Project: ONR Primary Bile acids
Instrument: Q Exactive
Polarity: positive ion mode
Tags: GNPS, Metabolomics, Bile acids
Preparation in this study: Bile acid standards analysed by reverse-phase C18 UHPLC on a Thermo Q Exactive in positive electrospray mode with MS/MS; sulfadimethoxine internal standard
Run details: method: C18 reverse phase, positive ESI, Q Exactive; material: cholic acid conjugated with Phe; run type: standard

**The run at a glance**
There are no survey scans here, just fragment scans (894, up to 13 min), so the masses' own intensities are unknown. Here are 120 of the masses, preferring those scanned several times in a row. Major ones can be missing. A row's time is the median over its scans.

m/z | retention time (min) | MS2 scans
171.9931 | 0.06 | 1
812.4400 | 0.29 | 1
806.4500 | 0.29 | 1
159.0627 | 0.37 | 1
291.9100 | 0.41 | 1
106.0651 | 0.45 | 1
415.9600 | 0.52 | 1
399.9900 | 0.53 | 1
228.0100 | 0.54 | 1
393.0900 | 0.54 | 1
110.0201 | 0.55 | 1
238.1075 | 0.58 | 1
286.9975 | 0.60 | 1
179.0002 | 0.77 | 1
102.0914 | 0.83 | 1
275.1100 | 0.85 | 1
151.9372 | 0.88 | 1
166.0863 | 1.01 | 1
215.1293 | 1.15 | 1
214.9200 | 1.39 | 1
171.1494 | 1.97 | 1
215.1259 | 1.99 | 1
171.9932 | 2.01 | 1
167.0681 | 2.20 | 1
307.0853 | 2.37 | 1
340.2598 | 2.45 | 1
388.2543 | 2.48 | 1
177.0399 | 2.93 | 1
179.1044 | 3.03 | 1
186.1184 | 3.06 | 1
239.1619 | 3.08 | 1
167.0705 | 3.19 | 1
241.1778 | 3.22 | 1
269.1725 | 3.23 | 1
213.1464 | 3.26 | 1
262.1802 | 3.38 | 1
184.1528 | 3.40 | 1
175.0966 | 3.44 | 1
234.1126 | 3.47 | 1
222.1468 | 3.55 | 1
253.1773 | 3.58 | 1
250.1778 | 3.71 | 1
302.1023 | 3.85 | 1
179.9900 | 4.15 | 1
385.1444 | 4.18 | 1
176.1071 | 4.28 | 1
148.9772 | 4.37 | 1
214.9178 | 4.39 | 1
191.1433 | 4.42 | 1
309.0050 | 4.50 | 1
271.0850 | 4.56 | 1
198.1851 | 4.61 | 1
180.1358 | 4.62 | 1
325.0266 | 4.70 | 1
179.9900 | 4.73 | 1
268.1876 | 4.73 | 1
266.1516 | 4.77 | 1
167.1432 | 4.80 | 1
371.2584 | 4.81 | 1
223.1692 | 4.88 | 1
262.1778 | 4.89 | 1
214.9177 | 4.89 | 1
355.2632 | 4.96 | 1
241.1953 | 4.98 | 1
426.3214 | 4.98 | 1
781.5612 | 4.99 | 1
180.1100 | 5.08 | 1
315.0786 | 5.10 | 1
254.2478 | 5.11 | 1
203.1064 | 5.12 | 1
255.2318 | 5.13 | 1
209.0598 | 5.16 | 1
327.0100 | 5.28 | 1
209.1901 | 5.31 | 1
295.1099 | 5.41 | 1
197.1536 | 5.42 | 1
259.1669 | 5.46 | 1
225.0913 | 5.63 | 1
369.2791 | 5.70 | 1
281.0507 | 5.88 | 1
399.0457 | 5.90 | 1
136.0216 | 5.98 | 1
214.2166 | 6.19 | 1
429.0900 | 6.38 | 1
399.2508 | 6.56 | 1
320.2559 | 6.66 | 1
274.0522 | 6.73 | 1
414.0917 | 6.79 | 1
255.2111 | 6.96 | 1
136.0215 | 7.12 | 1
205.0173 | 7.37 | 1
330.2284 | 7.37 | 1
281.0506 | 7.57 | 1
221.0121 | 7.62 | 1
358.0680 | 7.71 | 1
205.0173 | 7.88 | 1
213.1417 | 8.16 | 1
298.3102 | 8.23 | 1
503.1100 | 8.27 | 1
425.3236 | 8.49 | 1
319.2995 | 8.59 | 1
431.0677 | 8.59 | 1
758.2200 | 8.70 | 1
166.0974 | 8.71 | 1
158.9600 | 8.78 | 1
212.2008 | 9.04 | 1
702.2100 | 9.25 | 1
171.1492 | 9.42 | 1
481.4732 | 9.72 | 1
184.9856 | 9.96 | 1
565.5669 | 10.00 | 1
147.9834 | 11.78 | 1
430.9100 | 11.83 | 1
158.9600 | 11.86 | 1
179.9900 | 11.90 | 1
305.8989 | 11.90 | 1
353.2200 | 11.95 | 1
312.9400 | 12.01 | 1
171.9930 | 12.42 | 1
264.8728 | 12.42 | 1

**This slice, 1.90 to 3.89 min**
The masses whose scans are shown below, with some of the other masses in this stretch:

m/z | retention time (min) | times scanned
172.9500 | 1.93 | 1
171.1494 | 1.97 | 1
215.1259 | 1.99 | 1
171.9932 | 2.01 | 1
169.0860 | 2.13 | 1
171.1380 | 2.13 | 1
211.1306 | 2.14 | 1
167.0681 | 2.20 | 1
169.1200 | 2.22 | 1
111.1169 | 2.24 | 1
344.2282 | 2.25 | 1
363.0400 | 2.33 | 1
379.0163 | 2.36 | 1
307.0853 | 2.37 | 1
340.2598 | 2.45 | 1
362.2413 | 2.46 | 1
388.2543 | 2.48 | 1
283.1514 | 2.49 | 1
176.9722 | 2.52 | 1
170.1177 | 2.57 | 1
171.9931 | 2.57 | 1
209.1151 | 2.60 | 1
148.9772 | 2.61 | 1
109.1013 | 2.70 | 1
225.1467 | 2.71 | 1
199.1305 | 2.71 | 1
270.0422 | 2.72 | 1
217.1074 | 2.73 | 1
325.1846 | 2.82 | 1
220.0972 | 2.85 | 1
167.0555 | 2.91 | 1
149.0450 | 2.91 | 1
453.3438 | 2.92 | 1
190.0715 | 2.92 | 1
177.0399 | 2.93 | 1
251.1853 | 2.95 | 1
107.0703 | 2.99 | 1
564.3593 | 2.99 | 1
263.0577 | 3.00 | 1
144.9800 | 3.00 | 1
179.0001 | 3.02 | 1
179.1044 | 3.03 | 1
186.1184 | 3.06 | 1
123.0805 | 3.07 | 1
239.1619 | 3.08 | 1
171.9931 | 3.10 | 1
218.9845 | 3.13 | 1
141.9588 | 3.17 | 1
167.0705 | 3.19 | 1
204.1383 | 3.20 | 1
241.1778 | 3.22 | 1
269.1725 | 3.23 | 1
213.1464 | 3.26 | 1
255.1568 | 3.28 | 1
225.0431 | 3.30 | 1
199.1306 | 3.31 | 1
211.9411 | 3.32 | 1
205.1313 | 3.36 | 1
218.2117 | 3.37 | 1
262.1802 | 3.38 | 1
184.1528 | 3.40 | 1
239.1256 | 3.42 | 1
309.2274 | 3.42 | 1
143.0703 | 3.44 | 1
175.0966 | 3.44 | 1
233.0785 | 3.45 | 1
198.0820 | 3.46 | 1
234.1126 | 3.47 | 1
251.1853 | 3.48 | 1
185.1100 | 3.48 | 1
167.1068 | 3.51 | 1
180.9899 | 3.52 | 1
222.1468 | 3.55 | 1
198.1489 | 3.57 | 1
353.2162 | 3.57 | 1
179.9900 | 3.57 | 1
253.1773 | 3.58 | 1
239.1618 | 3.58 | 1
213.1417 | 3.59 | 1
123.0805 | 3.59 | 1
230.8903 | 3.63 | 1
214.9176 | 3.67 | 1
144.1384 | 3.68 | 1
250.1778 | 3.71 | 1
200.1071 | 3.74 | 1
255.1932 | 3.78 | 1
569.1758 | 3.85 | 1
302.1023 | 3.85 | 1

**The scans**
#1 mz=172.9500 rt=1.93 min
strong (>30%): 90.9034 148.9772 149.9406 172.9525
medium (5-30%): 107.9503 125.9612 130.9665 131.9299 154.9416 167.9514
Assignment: Likely inorganic or metal-containing ion.

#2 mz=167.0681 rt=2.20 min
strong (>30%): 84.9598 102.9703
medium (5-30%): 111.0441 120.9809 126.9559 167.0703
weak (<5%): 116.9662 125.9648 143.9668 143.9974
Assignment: Likely inorganic or metal-containing ion.

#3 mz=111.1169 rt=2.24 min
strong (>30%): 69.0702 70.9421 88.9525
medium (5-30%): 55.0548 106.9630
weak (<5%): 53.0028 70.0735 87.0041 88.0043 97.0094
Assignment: The ion is C8H15+.
Peaks: 69.0702: C5H9+ (C3H6 lost); 55.0548: C4H7+ (C4H8 lost)

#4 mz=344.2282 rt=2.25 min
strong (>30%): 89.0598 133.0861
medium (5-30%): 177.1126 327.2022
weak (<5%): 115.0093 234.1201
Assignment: [M+NH4]+ of C14H30O8: heptaethylene glycol, OCCOCCOCCOCCOCCOCCOCCO.
Peaks: 327.2022: C14H31O8+ (NH3 lost); 177.1126: C8H17O4+ (piece *CCOCCOCCOCCO); 133.0861: C6H13O3+ (piece *CCOCCOCCO); 89.0598: C4H9O2+ (piece *CCOCCO)
Candidates for C14H30O8 [M+NH4]+, with the chance of each: heptaethylene glycol, OCCOCCOCCOCCOCCOCCOCCO 0.95; none of these 0.05

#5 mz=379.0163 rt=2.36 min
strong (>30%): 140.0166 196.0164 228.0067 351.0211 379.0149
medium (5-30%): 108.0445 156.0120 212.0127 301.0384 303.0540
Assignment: Losses from the precursor: CO to 351.0211. Tentative formulas, best first: C14H11N4O5S2+ 0.19.

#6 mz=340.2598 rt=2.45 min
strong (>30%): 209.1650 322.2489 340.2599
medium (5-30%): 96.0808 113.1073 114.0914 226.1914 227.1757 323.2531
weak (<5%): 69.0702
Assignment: Likely O=C1CCCCCNC(=O)CCCCCNC(=O)CCCCCN1 (C18H33N3O3, [M+H]+).
Peaks: 340.2599: C18H34N3O3+ precursor; 322.2489: C18H32N3O2+ (H2O lost); 227.1757: C12H23N2O2+; 226.1914: C12H24N3O+; 209.1650: C12H21N2O+; 114.0914: C6H12NO+; 113.1073: C6H13N2+; 96.0808: C6H10N+; 69.0702: C5H9+
Candidates for C18H33N3O3 [M+H]+, with the chance of each: O=C1CCCCCNC(=O)CCCCCNC(=O)CCCCCN1 0.75; none of these 0.25

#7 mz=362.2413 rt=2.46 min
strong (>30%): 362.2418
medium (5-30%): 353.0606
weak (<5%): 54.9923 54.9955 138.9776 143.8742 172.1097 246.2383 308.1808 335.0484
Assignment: Appears at about the same time as scan 6, and the two masses fit one molecule, C18H33N3O3, as [M+H]+ there and [M+Na]+ here. That would make the ion C18H33N3NaO3+.

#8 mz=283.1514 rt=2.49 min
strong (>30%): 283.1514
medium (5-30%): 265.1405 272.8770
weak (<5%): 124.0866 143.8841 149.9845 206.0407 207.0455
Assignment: Losses from the precursor: H2O to 265.1405.

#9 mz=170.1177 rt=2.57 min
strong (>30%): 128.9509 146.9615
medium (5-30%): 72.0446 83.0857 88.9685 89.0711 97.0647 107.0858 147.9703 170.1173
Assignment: The ion is C9H16NO2+. Much of the strong signal is not assigned to this ion.

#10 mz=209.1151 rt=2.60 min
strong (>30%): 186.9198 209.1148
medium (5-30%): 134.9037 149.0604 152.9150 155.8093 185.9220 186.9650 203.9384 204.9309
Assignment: Tentative composition C10H18NaO3+. This spectrum alone may not be enough to confirm it. Much of the strong signal is not assigned to this ion.

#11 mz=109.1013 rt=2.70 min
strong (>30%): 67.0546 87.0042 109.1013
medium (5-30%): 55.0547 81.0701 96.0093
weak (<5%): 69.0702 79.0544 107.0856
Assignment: The ion is C8H13+.
Peaks: 109.1013: C8H13+ precursor; 81.0701: C6H9+ (C2H4 lost); 79.0544: C6H7+ (C2H6 lost); 69.0702: C5H9+ (C3H4 lost); 67.0546: C5H7+ (C3H6 lost); 55.0547: C4H7+ (C4H6 lost)

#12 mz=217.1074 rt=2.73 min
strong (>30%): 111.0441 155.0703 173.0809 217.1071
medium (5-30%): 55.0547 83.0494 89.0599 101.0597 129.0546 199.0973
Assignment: The ion is C10H17O5+.
Peaks: 217.1071: C10H17O5+ precursor; 199.0973: C10H15O4+ (H2O lost); 173.0809: C8H13O4+ (C2H4O lost); 155.0703: C8H11O3+ (C2H6O2 lost); 129.0546: C6H9O3+ (C4H8O2 lost); 111.0441: C6H7O2+; 101.0597: C5H9O2+; 89.0599: C4H9O2+; 83.0494: C5H7O+; 55.0547: C4H7+

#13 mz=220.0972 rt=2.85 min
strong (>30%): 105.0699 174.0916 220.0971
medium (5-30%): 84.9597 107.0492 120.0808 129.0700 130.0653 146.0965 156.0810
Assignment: The ion is C12H14NO3+.
Peaks: 220.0971: C12H14NO3+ precursor; 174.0916: C11H12NO+ (CH2O2 lost); 156.0810: C11H10N+ (CH2O2 + H2O lost); 146.0965: C10H12N+ (C2H2O3 lost); 130.0653: C9H8N+ (C3H6O3 lost); 129.0700: C10H9+ (C2H5NO3 lost); 120.0808: C8H10N+; 107.0492: C7H7O+; 105.0699: C8H9+

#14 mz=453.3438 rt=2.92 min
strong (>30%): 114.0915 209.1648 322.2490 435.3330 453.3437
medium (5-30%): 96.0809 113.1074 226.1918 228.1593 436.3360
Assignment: The ion is C24H45N4O4+.
Peaks: 453.3437: C24H45N4O4+ precursor; 435.3330: C24H43N4O3+ (H2O lost); 322.2490: C18H32N3O2+; 228.1593: C12H22NO3+; 226.1918: C12H24N3O+; 209.1648: C12H21N2O+; 114.0915: C6H12NO+; 113.1074: C6H13N2+; 96.0809: C6H10N+

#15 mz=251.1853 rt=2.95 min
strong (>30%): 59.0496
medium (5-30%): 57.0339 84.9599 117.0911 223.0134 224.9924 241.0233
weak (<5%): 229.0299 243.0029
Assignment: Tentatively Tetrapropylene glycol, CC(O)COC(C)COC(C)COC(C)CO (C12H26O5, [M+H]+).
Peaks: 117.0911: C6H13O2+; 59.0496: C3H7O+; 57.0339: C3H5O+
Candidates for C12H26O5 [M+H]+, with the chance of each: Tetrapropylene glycol, CC(O)COC(C)COC(C)COC(C)CO 0.50; CC(O)COCC(C)OC(C)COCC(C)O 0.07; 1-[2-[2-(2-hydroxypropoxy)propoxy]propoxy]propan-2-ol, CC(O)COCC(C)OCC(C)OCC(C)O 0.06; 3-[3-[3-(3-hydroxypropoxy)propoxy]propoxy]propan-1-ol, OCCCOCCCOCCCOCCCO 0.04; none of these 0.33

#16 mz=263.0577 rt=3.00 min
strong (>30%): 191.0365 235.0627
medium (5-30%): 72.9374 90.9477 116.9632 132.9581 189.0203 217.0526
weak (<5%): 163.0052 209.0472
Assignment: Probably not a sample metabolite as such: iron adduct ion, FeC9H19O5+.

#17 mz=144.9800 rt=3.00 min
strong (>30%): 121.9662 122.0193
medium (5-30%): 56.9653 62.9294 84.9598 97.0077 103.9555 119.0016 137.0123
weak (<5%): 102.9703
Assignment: Likely inorganic or metal-containing ion.

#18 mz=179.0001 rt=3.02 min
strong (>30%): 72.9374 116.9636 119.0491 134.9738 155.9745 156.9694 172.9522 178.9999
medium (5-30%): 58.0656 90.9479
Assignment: Likely inorganic or metal-containing ion.

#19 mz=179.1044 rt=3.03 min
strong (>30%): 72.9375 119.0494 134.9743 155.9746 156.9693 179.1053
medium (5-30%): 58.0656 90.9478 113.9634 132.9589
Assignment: Not annotated.

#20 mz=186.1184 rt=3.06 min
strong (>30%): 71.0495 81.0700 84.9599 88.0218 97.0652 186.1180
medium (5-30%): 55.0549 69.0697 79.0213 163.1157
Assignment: Unassigned.

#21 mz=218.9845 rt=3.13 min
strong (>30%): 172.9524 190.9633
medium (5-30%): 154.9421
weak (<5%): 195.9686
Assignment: Likely inorganic or metal-containing ion.

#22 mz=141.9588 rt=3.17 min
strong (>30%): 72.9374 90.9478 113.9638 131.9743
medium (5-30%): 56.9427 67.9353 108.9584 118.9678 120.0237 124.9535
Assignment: Likely inorganic or metal-containing ion.

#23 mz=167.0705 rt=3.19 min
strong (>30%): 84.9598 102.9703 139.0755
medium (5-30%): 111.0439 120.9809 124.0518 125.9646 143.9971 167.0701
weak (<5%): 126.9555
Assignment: Tentative composition C9H11O3+. Much of the strong signal is not assigned to this ion.

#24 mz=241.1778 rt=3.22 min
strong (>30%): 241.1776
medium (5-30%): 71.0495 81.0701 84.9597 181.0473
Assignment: Tentative composition C12H26NaO3+.

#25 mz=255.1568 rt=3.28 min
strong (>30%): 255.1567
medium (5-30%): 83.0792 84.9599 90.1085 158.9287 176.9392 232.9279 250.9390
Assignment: Likely inorganic or metal-containing ion.

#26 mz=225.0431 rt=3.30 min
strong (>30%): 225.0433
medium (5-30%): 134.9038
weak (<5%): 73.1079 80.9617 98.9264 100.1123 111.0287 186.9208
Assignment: Likely inorganic or metal-containing ion.

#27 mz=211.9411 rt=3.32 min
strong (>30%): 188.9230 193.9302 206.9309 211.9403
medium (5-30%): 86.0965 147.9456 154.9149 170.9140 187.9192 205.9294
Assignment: Likely inorganic or metal-containing ion.

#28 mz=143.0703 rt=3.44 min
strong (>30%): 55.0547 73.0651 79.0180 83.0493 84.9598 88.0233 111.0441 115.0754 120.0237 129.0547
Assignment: Tentative composition C7H11O3+. This spectrum alone may not be enough to confirm it.
Peaks: 129.0547: C6H9O3+ (CH2 lost); 115.0754: C6H11O2+ (CO lost); 111.0441: C6H7O2+ (CH4O lost); 83.0493: C5H7O+ (C2H4O2 lost); 79.0180: C5H3O+; 73.0651: C4H9O+ (C3H2O2 lost); 55.0547: C4H7+ (C3H4O3 lost)
Candidates for C7H12O4 [M+H-H2O]+, with the chance of each: Methyl hexanedioate, COC(=O)CCCCC(=O)O 0.28; none of these 0.72

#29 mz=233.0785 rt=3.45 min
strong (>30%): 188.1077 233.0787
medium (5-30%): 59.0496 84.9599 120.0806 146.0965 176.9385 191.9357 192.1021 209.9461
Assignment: No confident match or formula.

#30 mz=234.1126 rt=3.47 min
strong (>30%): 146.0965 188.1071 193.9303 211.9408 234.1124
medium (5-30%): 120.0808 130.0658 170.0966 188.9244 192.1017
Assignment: Tentatively 2-[[(E)-3-oxobut-1-enyl]amino]-3-phenylpropanoic acid, CC(=O)C=CNC(Cc1ccccc1)C(=O)O (C13H15NO3, [M+H]+).
Peaks: 234.1124: C13H16NO3+ precursor; 192.1017: C11H14NO2+ (C2H2O lost); 188.1071: C12H14NO+ (CH2O2 lost); 170.0966: C12H12N+ (CH2O2 + H2O lost); 146.0965: C10H12N+ (C3H4O3 lost); 130.0658: C9H8N+; 120.0808: C8H10N+
Candidates for C13H15NO3 [M+H]+, with the chance of each: 2-[[(E)-3-oxobut-1-enyl]amino]-3-phenylpropanoic acid, CC(=O)C=CNC(Cc1ccccc1)C(=O)O 0.53; none of these 0.47

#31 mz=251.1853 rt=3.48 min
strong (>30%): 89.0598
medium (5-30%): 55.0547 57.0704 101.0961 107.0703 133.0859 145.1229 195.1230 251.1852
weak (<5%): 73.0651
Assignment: [M+H]+ of Tetraethyleneglycol monobutyl ether (C12H26O5); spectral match. O(CCCC)CCOCCOCCOCCO Stereochemistry is not determined.
Peaks: 251.1852: C12H27O5+ precursor; 195.1230: C8H19O5+ (piece *OCCOCCOCCOCCO); 145.1229: C8H17O2+ (piece *CCOCCOCCCC); 133.0859: C6H13O3+ (piece *CCOCCOCCO); 107.0703: C4H11O3+ (piece *OCCOCCO); 101.0961: C6H13O+ (piece *CCOCCCC); 89.0598: C4H9O2+ (piece *CCOCCO); 73.0651: C4H9O+ (piece *OCCCC); 57.0704: C4H9+ (piece *CCCC); 55.0547: C4H7+

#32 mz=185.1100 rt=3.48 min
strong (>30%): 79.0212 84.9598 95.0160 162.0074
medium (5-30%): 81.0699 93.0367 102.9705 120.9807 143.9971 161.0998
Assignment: Not annotated.

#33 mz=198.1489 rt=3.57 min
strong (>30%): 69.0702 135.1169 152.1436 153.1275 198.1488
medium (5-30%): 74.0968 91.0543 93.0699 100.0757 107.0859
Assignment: The ion is C11H20NO2+.
Peaks: 198.1488: C11H20NO2+ precursor; 153.1275: C10H17O+ (CH3NO lost); 152.1436: C10H18N+ (CH2O2 lost); 135.1169: C10H15+ (CH5NO2 lost); 107.0859: C8H11+ (C3H9NO2 lost); 100.0757: C5H10NO+ (C6H10O lost); 93.0699: C7H9+; 91.0543: C7H7+; 74.0968: C4H12N+; 69.0702: C5H9+

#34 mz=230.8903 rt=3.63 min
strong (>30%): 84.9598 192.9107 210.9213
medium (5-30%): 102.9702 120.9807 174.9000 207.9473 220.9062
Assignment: Likely inorganic or metal-containing ion.

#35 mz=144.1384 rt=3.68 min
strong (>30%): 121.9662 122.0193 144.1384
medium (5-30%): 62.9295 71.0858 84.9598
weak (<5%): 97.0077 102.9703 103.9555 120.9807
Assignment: The ion is C8H18NO+. Much of the strong signal is not assigned to this ion.

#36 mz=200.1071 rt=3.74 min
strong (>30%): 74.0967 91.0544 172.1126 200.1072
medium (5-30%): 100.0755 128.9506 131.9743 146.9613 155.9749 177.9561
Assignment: The ion is C13H14NO+.

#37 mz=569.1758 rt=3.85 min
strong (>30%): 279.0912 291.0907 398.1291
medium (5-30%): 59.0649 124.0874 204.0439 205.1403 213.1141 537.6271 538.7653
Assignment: Likely formula C25H28N8O4S2 ([M+H]+, ion C25H29N8O4S2+).
Peaks: 398.1291: C19H20N5O3S+; 213.1141: C12H13N4+; 205.1403: C6H17N6O2+; 124.0874: C6H10N3+
Candidates for C25H28N8O4S2 [M+H]+, with the chance of each: Cc1cc(C)nc(NS(=O)(=O)c2ccc(NCNc3ccc(S(=O)(=O)Nc4nc(C)cc(C)n4)cc3)cc2)n1 (in silico) 0.19; Cc1cc(NS(=O)(=O)c2ccc(NCNc3ccc(S(=O)(=O)Nc4cc(C)nc(C)n4)cc3)cc2)nc(C)n1 (in silico) 0.03; none of these 0.78

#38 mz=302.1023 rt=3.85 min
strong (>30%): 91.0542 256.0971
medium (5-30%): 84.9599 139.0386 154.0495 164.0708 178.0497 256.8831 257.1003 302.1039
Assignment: Likely formula C16H15NO5 ([M+H]+, ion C16H16NO5+).
Peaks: 302.1039: C16H16NO5+ precursor; 256.0971: C15H14NO3+ (CH2O2 lost); 178.0497: C9H8NO3+; 164.0708: C9H10NO2+; 154.0495: C7H8NO3+; 139.0386: C7H7O3+; 91.0542: C7H7+

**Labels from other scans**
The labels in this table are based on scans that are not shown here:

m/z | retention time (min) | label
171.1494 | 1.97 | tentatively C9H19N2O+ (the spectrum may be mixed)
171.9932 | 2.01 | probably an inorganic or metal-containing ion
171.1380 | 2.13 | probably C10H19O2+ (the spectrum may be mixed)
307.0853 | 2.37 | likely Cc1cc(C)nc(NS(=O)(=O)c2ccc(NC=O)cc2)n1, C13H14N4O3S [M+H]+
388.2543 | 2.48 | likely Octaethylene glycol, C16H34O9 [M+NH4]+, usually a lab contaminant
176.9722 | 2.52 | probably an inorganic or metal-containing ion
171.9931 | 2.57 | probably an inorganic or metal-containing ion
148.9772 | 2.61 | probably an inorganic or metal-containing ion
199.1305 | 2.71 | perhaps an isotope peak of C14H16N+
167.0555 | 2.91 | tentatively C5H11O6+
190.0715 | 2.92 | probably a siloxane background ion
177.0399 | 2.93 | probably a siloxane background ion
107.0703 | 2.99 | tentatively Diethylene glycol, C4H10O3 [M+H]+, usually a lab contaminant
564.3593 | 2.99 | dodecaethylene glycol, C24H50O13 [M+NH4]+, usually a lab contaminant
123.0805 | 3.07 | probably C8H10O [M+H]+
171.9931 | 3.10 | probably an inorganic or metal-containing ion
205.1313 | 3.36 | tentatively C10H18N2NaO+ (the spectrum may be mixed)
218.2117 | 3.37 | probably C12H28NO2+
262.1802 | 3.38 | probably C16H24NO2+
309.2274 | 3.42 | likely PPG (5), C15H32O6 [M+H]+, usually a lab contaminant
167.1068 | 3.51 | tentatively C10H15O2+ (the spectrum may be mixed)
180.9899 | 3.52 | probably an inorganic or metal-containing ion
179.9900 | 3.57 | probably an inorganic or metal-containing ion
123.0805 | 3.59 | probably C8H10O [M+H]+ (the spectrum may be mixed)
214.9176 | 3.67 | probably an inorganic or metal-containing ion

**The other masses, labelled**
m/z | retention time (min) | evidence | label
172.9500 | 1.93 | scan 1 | probably an inorganic or metal-containing ion
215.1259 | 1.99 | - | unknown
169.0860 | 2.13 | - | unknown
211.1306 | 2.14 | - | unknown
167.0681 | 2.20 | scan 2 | probably an inorganic or metal-containing ion
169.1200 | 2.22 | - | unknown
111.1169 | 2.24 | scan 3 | C8H15+
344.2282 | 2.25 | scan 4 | heptaethylene glycol, C14H30O8 [M+NH4]+, usually a lab contaminant
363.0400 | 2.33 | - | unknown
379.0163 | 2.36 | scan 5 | unknown
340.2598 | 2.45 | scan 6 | likely O=C1CCCCCNC(=O)CCCCCNC(=O)CCCCCN1, C18H33N3O3 [M+H]+, usually a lab contaminant
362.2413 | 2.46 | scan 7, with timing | probably [M+Na]+ of the molecule that gives 340.2598 (likely O=C1CCCCCNC(=O)CCCCCNC(=O)CCCCCN1), usually a lab contaminant
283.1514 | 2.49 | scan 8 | unknown
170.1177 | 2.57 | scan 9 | probably C9H16NO2+ (the spectrum may be mixed)
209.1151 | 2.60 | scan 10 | tentatively C10H18NaO3+ (the spectrum may be mixed)
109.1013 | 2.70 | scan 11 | C8H13+
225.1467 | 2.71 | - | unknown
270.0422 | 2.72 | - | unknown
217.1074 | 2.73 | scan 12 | C10H17O5+
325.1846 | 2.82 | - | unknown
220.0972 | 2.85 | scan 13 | C12H14NO3+
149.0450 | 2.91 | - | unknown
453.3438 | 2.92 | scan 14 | C24H45N4O4+
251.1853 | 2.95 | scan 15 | tentatively Tetrapropylene glycol, C12H26O5 [M+H]+, usually a lab contaminant
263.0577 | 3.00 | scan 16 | probably an iron adduct ion
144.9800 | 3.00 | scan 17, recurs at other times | probably an inorganic or metal-containing ion (perhaps background, or a peak's tail)
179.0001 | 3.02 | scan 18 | probably an inorganic or metal-containing ion
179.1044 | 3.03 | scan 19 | unknown
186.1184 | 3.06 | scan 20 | unknown
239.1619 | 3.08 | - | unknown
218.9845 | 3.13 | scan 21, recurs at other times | probably an inorganic or metal-containing ion (perhaps background, or a peak's tail)
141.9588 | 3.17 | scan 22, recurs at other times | probably an inorganic or metal-containing ion (perhaps background, or a peak's tail)
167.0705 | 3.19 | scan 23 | tentatively C9H11O3+ (the spectrum may be mixed)
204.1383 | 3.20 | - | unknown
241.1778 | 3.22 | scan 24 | tentatively C12H26NaO3+
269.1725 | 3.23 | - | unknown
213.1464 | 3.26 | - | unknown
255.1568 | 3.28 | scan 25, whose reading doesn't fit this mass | unknown
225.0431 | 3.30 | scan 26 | probably an inorganic or metal-containing ion
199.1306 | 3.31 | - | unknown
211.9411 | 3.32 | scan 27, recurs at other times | probably an inorganic or metal-containing ion (perhaps background, or a peak's tail)
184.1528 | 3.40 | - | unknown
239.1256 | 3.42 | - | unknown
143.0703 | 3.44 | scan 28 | tentatively C7H11O3+
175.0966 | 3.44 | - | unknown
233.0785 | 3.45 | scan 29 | unknown
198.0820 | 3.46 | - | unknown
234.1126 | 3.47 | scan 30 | tentatively 2-[[(E)-3-oxobut-1-enyl]amino]-3-phenylpropanoic acid, C13H15NO3 [M+H]+
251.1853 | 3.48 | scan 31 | putatively Tetraethyleneglycol monobutyl ether, C12H26O5 [M+H]+, usually a lab contaminant
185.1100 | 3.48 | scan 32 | unknown
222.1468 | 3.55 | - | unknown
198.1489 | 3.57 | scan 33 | C11H20NO2+
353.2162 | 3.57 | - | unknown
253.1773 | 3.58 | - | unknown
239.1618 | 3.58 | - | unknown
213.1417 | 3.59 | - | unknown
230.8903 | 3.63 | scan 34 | probably an inorganic or metal-containing ion
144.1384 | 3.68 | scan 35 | probably C8H18NO+ (the spectrum may be mixed)
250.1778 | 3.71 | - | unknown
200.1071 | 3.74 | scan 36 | probably C13H14NO+
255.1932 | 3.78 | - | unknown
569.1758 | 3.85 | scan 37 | probably C25H28N8O4S2 [M+H]+
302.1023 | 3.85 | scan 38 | probably C16H15NO5 [M+H]+

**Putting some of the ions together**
- At 2.45 min, 2 masses probably come from one molecule, likely O=C1CCCCCNC(=O)CCCCCNC(=O)CCCCCN1 (C18H33N3O3), usually a lab contaminant: 340.2598 [M+H]+ and 362.2413 [M+Na]+.